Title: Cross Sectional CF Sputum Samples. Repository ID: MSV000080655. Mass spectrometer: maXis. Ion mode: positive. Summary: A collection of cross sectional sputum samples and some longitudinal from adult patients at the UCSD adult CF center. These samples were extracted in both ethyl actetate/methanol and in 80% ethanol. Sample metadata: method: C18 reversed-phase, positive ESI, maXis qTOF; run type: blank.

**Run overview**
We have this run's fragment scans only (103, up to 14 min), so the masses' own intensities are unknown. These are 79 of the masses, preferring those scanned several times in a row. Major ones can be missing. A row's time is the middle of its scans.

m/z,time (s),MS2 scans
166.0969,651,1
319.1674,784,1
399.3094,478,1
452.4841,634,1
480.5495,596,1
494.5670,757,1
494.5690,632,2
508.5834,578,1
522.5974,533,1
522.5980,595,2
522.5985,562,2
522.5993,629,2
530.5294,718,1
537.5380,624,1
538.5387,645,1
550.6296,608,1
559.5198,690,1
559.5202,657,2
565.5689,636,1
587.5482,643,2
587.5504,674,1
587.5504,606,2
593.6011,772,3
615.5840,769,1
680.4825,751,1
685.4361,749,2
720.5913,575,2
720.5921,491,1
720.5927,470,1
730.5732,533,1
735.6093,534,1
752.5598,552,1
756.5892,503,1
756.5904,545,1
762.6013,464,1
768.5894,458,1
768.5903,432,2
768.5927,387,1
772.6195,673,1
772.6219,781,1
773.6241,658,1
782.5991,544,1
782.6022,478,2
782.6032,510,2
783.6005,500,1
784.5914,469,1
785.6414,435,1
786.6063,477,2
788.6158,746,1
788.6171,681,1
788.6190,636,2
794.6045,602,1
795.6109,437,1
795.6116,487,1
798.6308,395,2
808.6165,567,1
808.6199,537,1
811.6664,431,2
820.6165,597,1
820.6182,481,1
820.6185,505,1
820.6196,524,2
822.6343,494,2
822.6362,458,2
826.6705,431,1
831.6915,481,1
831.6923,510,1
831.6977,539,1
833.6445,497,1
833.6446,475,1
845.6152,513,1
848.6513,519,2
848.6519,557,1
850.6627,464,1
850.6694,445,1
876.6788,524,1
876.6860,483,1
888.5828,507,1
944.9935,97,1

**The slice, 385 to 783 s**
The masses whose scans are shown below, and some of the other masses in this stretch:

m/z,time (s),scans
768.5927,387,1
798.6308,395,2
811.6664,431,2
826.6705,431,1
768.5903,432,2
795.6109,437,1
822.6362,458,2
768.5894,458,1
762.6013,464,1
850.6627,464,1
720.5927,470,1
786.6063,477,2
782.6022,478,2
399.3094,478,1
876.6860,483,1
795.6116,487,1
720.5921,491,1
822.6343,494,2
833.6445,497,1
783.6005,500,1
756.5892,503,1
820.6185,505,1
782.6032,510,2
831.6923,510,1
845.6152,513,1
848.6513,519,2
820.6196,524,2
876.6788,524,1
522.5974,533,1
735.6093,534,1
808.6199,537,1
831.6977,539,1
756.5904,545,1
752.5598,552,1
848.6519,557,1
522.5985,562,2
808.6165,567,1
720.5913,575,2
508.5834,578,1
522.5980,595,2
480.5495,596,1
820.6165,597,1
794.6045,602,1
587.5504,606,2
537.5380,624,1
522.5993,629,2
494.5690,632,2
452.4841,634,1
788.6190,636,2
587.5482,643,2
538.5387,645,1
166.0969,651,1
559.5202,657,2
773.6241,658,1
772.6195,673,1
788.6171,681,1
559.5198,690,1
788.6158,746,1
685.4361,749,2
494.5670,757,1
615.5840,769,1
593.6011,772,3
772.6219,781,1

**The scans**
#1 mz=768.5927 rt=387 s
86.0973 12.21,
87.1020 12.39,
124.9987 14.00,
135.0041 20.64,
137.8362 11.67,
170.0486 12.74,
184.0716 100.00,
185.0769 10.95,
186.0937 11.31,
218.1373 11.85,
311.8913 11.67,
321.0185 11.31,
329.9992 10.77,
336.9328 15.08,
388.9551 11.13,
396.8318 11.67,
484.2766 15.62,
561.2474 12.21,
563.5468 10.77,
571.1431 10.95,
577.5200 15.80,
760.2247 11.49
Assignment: Best ion formula, uncertain: C44H83NO7P+.

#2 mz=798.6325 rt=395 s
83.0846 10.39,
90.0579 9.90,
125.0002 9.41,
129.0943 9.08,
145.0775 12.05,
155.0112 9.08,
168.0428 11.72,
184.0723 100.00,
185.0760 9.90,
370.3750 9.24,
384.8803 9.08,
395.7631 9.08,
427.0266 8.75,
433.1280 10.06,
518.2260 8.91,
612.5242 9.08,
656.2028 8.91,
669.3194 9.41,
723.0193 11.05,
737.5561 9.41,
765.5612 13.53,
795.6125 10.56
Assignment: Lipid: PC O-38:3 (C46H88NO7P, [M+H]+). Only the total of carbons and double bonds is known.
Assigned peaks: 168.0428: C4H11NO4P+; 155.0112: C3H8O5P+; 125.0002: C2H6O4P+; 83.0846: C6H11+

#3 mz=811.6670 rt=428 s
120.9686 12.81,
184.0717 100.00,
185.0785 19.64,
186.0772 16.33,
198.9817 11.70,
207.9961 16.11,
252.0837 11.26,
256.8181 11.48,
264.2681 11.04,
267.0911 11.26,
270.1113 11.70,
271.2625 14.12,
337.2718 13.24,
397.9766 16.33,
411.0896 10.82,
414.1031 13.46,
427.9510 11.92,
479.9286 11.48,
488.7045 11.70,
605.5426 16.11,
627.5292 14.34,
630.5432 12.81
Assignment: Fragments are those of a sphingomyelin. Mass fits SM 42:3;O2, C47H91N2O6P, as [M+H]+.
Assigned peaks: 271.2625: C17H35O2+; 264.2681: C18H34N+; 120.9686: C2H2O4P+

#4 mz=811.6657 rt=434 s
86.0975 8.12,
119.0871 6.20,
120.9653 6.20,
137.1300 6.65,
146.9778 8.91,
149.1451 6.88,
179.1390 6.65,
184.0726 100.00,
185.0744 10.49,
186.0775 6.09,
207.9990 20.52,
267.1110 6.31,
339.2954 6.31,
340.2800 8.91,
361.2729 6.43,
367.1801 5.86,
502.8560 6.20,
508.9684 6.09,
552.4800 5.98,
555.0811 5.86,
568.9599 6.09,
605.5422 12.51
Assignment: Likely the lipid SM 42:3;O2 (C47H91N2O6P, [M+H]+). Estimated probability 0.81.
Assigned peaks: 361.2729: C23H37O3+; 179.1390: C7H19N2O3+; 86.0975: C5H12N+

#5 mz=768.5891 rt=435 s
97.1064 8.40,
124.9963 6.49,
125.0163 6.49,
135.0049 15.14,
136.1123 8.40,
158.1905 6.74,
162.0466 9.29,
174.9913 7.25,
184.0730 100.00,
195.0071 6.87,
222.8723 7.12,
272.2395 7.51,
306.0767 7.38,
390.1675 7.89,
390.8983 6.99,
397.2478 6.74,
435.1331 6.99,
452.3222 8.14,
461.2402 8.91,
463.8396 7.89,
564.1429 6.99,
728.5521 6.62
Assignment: Lipid: PC O-36:4 (C44H82NO7P, [M+H]+).
Assigned peaks: 397.2478: C22H38O4P+; 158.1905: C10H24N+; 136.1123: C9H14N+

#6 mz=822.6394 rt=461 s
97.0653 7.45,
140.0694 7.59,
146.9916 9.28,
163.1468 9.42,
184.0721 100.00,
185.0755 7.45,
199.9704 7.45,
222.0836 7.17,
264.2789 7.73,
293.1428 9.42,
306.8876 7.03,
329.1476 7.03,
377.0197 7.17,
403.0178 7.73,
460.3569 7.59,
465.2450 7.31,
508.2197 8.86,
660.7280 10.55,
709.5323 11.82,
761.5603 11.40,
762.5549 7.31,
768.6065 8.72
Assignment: Level 3: PC O-40:5 | C48H88NO7P | [M+H]+.
Assigned peaks: 768.6065: C48H83NO4P+ (3 H2O lost); 709.5323: C45H74O4P+; 460.3569: C25H51NO4P+; 97.0653: C6H9O+

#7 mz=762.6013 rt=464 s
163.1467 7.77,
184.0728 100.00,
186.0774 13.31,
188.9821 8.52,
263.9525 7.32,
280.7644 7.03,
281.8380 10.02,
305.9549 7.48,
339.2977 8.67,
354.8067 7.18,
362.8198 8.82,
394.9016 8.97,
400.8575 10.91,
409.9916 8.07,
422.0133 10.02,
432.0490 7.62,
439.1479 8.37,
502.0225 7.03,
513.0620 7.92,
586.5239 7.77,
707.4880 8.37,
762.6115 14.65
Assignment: PC 34:0, C42H84NO8P, [M+H]+; phosphatidylcholine by its class-specific fragments.

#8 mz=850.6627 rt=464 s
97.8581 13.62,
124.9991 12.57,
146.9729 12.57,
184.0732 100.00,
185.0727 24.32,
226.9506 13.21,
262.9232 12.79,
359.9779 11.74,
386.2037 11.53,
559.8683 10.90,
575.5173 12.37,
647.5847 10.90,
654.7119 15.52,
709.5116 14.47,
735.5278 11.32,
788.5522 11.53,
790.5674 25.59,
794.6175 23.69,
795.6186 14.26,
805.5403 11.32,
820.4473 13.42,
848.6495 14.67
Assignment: Lipid: PC O-42:5 (C50H92NO7P, [M+H]+).
Assigned peaks: 795.6186: C46H86NO7P+•; 735.5278: C43H76O7P+; 709.5116: C41H74O7P+; 575.5173: C34H72O4P+; 124.9991: C2H6O4P+

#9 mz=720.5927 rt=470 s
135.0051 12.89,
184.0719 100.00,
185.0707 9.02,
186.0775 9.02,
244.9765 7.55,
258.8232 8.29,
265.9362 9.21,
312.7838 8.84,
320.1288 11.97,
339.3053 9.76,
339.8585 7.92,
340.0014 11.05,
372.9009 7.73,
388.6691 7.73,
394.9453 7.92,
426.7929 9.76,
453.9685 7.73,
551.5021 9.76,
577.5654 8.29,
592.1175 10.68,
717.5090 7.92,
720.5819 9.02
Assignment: ether phosphatidylcholine; PC O-32:0; C40H82NO7P; [M+H]+. Only the total of carbons and double bonds is known.
Assigned peaks: 720.5819: C40H83NO7P+ (precursor); 551.5021: C35H67O4+; 339.3053: C25H39+

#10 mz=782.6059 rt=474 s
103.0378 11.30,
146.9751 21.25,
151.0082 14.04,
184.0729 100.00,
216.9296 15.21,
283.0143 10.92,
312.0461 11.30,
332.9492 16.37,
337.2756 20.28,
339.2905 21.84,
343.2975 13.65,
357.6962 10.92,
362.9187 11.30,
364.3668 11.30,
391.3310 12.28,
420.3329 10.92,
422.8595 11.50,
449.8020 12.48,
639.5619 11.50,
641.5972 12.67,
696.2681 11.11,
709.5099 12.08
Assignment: Best ion formula, uncertain: C45H85NO7P+. Estimated probability 0.68.
Assigned peaks: 641.5972: C40H82O3P+; 391.3310: C22H48O3P+; 343.2975: C24H39O+; 339.2905: C21H39O3+; 103.0378: C4H7O3+

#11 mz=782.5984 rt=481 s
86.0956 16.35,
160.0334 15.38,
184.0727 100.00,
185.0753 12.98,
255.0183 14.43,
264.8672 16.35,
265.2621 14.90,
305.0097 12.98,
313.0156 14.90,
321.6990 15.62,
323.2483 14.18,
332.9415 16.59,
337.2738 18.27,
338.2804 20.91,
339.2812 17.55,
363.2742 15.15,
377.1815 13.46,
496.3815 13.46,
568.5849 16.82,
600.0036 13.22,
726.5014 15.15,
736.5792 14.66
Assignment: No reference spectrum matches. No formula scored well. Small ions: 86.0956 C5H12N+.

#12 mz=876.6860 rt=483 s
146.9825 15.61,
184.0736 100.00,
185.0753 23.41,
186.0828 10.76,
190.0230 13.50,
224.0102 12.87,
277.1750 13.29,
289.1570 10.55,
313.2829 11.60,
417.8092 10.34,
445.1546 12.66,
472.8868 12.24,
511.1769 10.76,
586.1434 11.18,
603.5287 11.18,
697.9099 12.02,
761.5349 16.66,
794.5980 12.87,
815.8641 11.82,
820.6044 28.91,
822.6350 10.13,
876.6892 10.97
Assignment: Best ion formula, uncertain: C50H96NNaO7P+. This ion alone may not settle the call.

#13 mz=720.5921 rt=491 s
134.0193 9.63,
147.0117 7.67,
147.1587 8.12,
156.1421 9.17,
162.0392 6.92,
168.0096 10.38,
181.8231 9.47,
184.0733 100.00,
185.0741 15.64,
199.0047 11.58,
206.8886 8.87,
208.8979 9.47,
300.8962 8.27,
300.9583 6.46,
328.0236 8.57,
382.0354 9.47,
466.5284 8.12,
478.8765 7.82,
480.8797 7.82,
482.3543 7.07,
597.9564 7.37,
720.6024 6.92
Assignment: [M+H]+ of PC O-32:0, C40H82NO7P (rule-based lipid annotation). Sum composition; the individual chains are not resolved.

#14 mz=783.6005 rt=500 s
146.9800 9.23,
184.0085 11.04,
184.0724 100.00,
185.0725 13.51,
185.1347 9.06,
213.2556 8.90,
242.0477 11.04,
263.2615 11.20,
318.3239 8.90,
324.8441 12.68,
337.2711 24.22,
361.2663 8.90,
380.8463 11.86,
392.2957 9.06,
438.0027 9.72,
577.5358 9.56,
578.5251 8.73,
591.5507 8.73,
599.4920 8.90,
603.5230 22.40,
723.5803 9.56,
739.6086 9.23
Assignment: Likely the lipid PC O-36:5 (C44H80NO7P, [M+NH4]+). Estimated probability 0.74.
Assigned peaks: 739.6086: C43H84N2O5P+ (CO2 lost); 723.5803: C42H80N2O5P+ (C2H4O2 lost); 578.5251: C33H73NO4P+; 392.2957: C27H38NO+

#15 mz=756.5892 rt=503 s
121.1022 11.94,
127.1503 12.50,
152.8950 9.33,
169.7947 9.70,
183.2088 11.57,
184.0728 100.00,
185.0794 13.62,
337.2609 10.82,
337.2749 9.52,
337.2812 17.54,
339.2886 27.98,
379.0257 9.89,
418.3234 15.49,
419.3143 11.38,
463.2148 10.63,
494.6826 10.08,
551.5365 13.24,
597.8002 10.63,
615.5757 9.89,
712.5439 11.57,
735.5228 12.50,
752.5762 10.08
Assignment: Best ion formula, uncertain: C43H83NO7P+. Estimated probability 0.74. Class: Glycerophospholipids.
Assigned peaks: 712.5439: C41H77O7P+•; 551.5365: C36H71O3+; 419.3143: C26H43O4+; 339.2886: C21H39O3+; 337.2749: C21H37O3+; 337.2609: C20H35NO3+•; 121.1022: C9H13+

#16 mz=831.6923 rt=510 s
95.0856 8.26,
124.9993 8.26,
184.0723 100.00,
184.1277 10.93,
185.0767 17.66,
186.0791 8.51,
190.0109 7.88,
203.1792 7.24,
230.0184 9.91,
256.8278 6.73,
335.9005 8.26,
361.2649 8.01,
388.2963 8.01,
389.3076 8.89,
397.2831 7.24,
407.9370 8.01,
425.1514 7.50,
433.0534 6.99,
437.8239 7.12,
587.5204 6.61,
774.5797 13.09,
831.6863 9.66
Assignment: Tentatively the lipid SM 42:1;O3 (C47H95N2O7P, [M+H]+). Estimated probability 0.57.
Assigned peaks: 831.6863: C47H96N2O7P+ (precursor); 388.2963: C21H43NO3P+; 203.1792: C15H23+; 190.0109: C2H9NO7P+; 124.9993: C2H6O4P+; 95.0856: C7H11+

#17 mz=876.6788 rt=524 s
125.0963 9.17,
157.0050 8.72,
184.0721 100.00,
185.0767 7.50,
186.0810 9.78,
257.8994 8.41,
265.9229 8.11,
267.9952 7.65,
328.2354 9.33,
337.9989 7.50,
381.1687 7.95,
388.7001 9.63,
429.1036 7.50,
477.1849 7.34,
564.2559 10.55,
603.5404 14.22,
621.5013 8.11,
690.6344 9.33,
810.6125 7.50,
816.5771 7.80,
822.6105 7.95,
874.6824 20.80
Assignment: ether phosphatidylcholine; PC O-44:6; C52H94NO7P; [M+H]+.
Assigned peaks: 810.6125: C50H85NO5P+; 621.5013: C38H70O4P+; 157.0050: C6H6O3P+; 125.0963: C8H13O+

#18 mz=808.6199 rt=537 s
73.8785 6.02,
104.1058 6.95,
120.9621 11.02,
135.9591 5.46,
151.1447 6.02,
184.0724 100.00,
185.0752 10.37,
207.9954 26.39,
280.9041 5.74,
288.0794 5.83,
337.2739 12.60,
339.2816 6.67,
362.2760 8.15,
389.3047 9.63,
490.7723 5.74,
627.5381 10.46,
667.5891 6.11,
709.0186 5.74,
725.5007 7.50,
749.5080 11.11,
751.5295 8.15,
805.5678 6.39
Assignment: Best ion formula, uncertain: C47H87NO7P+. Estimated probability 0.74.
Assigned peaks: 389.3047: C25H41O3+; 337.2739: C21H37O3+

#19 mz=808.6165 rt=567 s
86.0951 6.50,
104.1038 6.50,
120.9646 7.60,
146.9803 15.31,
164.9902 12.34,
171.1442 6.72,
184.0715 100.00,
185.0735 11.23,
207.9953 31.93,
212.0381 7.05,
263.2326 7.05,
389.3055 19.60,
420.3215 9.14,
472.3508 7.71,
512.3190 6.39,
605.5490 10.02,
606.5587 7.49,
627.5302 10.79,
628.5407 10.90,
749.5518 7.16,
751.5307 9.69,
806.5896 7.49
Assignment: Best ion formula, uncertain: C47H87NO7P+.

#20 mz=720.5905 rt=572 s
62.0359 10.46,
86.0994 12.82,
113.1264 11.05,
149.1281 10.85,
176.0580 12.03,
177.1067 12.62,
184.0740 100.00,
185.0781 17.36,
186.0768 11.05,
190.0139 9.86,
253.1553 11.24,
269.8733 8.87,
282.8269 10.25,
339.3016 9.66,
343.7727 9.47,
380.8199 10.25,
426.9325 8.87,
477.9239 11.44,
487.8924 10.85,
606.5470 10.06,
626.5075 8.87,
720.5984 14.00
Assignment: Level 3: PC O-32:0 | C40H82NO7P | [M+H]+.
Assigned peaks: 720.5984: C40H83NO7P+ (precursor); 626.5075: C33H73NO7P+ (C7H10 lost); 606.5470: C38H72NO4+; 253.1553: C11H26O4P+; 186.0768: C8H12NO4+

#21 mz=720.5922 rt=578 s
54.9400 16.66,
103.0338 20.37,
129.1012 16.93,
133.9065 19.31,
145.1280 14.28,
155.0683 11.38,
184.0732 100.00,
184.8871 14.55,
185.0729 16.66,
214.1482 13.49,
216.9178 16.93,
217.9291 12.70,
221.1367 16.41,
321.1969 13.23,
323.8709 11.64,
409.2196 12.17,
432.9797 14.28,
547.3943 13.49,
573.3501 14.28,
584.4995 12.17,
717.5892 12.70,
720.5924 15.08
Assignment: ether phosphatidylcholine; PC O-32:0; C40H82NO7P; [M+H]+.

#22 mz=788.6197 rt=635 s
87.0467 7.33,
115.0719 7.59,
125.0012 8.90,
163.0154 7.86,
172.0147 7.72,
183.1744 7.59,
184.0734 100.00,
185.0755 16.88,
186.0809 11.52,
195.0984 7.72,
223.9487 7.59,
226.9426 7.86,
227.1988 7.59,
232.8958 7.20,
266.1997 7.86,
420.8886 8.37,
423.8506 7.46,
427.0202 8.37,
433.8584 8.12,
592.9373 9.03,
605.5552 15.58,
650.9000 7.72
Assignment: Level 3: PC 36:1 | C44H86NO8P | [M+H]+.
Assigned peaks: 605.5552: C42H71NO+•; 183.1744: C12H23O+; 172.0147: C6H7NO3P+; 163.0154: C5H8O4P+

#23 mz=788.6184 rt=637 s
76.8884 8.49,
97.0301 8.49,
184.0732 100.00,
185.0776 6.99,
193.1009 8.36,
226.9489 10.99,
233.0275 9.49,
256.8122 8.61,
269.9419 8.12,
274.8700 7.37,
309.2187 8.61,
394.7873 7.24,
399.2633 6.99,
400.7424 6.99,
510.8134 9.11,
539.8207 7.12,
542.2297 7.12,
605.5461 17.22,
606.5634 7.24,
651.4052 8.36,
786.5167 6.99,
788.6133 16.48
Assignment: phosphatidylcholine; PC 36:1; C44H86NO8P; [M+H]+.
Assigned peaks: 788.6133: C44H87NO8P+ (precursor); 606.5634: C42H72NO+; 399.2633: C22H40O4P+; 309.2187: C15H34O4P+; 193.1009: C15H13+

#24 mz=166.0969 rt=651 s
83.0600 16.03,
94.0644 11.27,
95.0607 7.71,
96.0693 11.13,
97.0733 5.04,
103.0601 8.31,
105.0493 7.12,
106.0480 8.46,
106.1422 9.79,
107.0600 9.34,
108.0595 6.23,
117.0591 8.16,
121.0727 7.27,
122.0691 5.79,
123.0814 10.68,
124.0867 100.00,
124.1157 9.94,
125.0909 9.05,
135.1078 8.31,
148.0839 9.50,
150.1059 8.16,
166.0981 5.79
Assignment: Likely formula C8H11N3O ([M+H]+, ion C8H12N3O+). Estimated probability 0.79.
Ranked candidates for C8H11N3O [M+H]+: CC(=O)Nc1cc(C)cc(N)n1 (in silico), p=11%; CC(=O)Nc1ccc(C)c(N)n1 (in silico), p=3%; CC(=O)Nc1nc(N)ccc1C (in silico), p=3%; not listed, p=83%
Assigned peaks: 166.0981: C8H12N3O+ (precursor); 124.0867: C6H10N3+ (C2H2O lost); 107.0600: C6H7N2+ (C2H5NO lost); 95.0607: C5H7N2+ (C3H5NO lost); 94.0644: C6H8N+ (C2H4N2O lost); 83.0600: C4H7N2+ (C4H5NO lost)

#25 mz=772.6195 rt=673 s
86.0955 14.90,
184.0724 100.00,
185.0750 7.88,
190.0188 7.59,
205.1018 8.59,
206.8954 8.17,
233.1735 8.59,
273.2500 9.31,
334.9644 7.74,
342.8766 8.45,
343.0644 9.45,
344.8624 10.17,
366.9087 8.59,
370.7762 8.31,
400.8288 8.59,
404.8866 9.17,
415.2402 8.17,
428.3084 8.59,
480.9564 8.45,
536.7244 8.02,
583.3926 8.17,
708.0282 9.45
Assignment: Level 3: PC O-36:2 | C44H86NO7P | [M+H]+.
Assigned peaks: 233.1735: C12H25O4+; 205.1018: C16H13+; 86.0955: C5H12N+

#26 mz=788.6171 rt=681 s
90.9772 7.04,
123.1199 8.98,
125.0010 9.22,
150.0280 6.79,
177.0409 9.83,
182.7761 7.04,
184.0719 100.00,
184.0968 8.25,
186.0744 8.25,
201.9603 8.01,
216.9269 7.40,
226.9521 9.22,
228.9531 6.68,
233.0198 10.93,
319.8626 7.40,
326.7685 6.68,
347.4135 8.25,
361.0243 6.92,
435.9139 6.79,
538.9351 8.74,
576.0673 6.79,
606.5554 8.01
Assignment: [M+H]+ of PC 36:1, C44H86NO8P (rule-based lipid annotation).
Assigned peaks: 606.5554: C35H77NO4P+; 233.0198: C8H10O6P+; 184.0968: C9H14NO3+

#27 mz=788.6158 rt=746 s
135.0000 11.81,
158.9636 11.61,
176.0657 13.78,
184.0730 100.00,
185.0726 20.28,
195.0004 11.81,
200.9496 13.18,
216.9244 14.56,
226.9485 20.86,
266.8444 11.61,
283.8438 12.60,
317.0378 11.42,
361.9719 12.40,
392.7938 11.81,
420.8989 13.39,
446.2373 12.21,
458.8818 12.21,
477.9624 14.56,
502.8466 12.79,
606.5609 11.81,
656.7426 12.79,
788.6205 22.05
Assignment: PC 36:1, C44H86NO8P, [M+H]+; phosphatidylcholine by its class-specific fragments.

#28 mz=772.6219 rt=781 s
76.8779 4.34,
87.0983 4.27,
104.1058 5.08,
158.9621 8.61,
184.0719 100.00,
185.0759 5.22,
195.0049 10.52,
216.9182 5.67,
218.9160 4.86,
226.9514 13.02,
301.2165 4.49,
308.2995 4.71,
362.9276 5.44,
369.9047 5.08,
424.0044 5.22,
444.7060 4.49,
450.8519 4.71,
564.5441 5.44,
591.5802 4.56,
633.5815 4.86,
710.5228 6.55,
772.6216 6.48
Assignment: ether phosphatidylcholine; PC O-36:2; C44H86NO7P; [M+H]+.
Assigned peaks: 772.6216: C44H87NO7P+ (precursor); 633.5815: C41H77O4+; 301.2165: C20H29O2+; 195.0049: C5H8O6P+; 104.1058: C5H14NO+

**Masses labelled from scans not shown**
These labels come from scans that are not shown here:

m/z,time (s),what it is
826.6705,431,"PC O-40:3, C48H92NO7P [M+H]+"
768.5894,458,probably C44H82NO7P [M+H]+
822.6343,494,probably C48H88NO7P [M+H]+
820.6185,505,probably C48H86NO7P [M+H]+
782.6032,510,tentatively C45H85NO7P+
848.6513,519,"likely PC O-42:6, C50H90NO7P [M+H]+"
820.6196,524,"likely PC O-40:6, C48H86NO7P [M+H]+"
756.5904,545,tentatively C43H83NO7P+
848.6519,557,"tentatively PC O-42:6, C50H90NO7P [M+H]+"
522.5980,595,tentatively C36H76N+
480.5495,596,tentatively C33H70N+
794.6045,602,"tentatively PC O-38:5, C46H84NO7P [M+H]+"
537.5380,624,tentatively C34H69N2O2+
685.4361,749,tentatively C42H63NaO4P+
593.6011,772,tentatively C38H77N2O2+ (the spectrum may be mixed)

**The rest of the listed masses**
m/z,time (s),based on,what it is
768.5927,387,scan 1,tentatively C44H83NO7P+
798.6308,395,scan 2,"PC O-38:3, C46H88NO7P [M+H]+"
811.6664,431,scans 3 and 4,"SM 42:3;O2, C47H91N2O6P [M+H]+"
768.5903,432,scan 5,"PC O-36:4, C44H82NO7P [M+H]+"
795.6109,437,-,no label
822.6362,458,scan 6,"PC O-40:5, C48H88NO7P [M+H]+"
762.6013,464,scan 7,"PC 34:0, C42H84NO8P [M+H]+"
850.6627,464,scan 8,"PC O-42:5, C50H92NO7P [M+H]+"
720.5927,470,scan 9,"PC O-32:0, C40H82NO7P [M+H]+"
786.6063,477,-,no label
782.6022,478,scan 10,tentatively C45H85NO7P+
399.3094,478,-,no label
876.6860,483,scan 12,tentatively C50H96NNaO7P+
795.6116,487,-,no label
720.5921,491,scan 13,"PC O-32:0, C40H82NO7P [M+H]+"
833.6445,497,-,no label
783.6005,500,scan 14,"likely PC O-36:5, C44H80NO7P [M+NH4]+"
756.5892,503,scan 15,tentatively C43H83NO7P+
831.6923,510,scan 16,"tentatively SM 42:1;O3, C47H95N2O7P [M+H]+"
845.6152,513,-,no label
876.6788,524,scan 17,"PC O-44:6, C52H94NO7P [M+H]+"
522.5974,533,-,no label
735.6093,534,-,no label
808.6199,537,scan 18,tentatively C47H87NO7P+
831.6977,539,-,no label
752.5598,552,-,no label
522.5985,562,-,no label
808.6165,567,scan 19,tentatively C47H87NO7P+
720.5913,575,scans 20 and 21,"PC O-32:0, C40H82NO7P [M+H]+"
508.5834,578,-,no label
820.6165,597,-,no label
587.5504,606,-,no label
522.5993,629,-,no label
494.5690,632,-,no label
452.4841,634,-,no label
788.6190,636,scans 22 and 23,"PC 36:1, C44H86NO8P [M+H]+"
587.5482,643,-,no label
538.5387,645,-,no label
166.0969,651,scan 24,probably C8H11N3O [M+H]+
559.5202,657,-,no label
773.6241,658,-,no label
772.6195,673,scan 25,"PC O-36:2, C44H86NO7P [M+H]+"
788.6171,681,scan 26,"PC 36:1, C44H86NO8P [M+H]+"
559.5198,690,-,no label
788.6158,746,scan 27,"PC 36:1, C44H86NO8P [M+H]+"
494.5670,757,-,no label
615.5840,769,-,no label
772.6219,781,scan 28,"PC O-36:2, C44H86NO7P [M+H]+"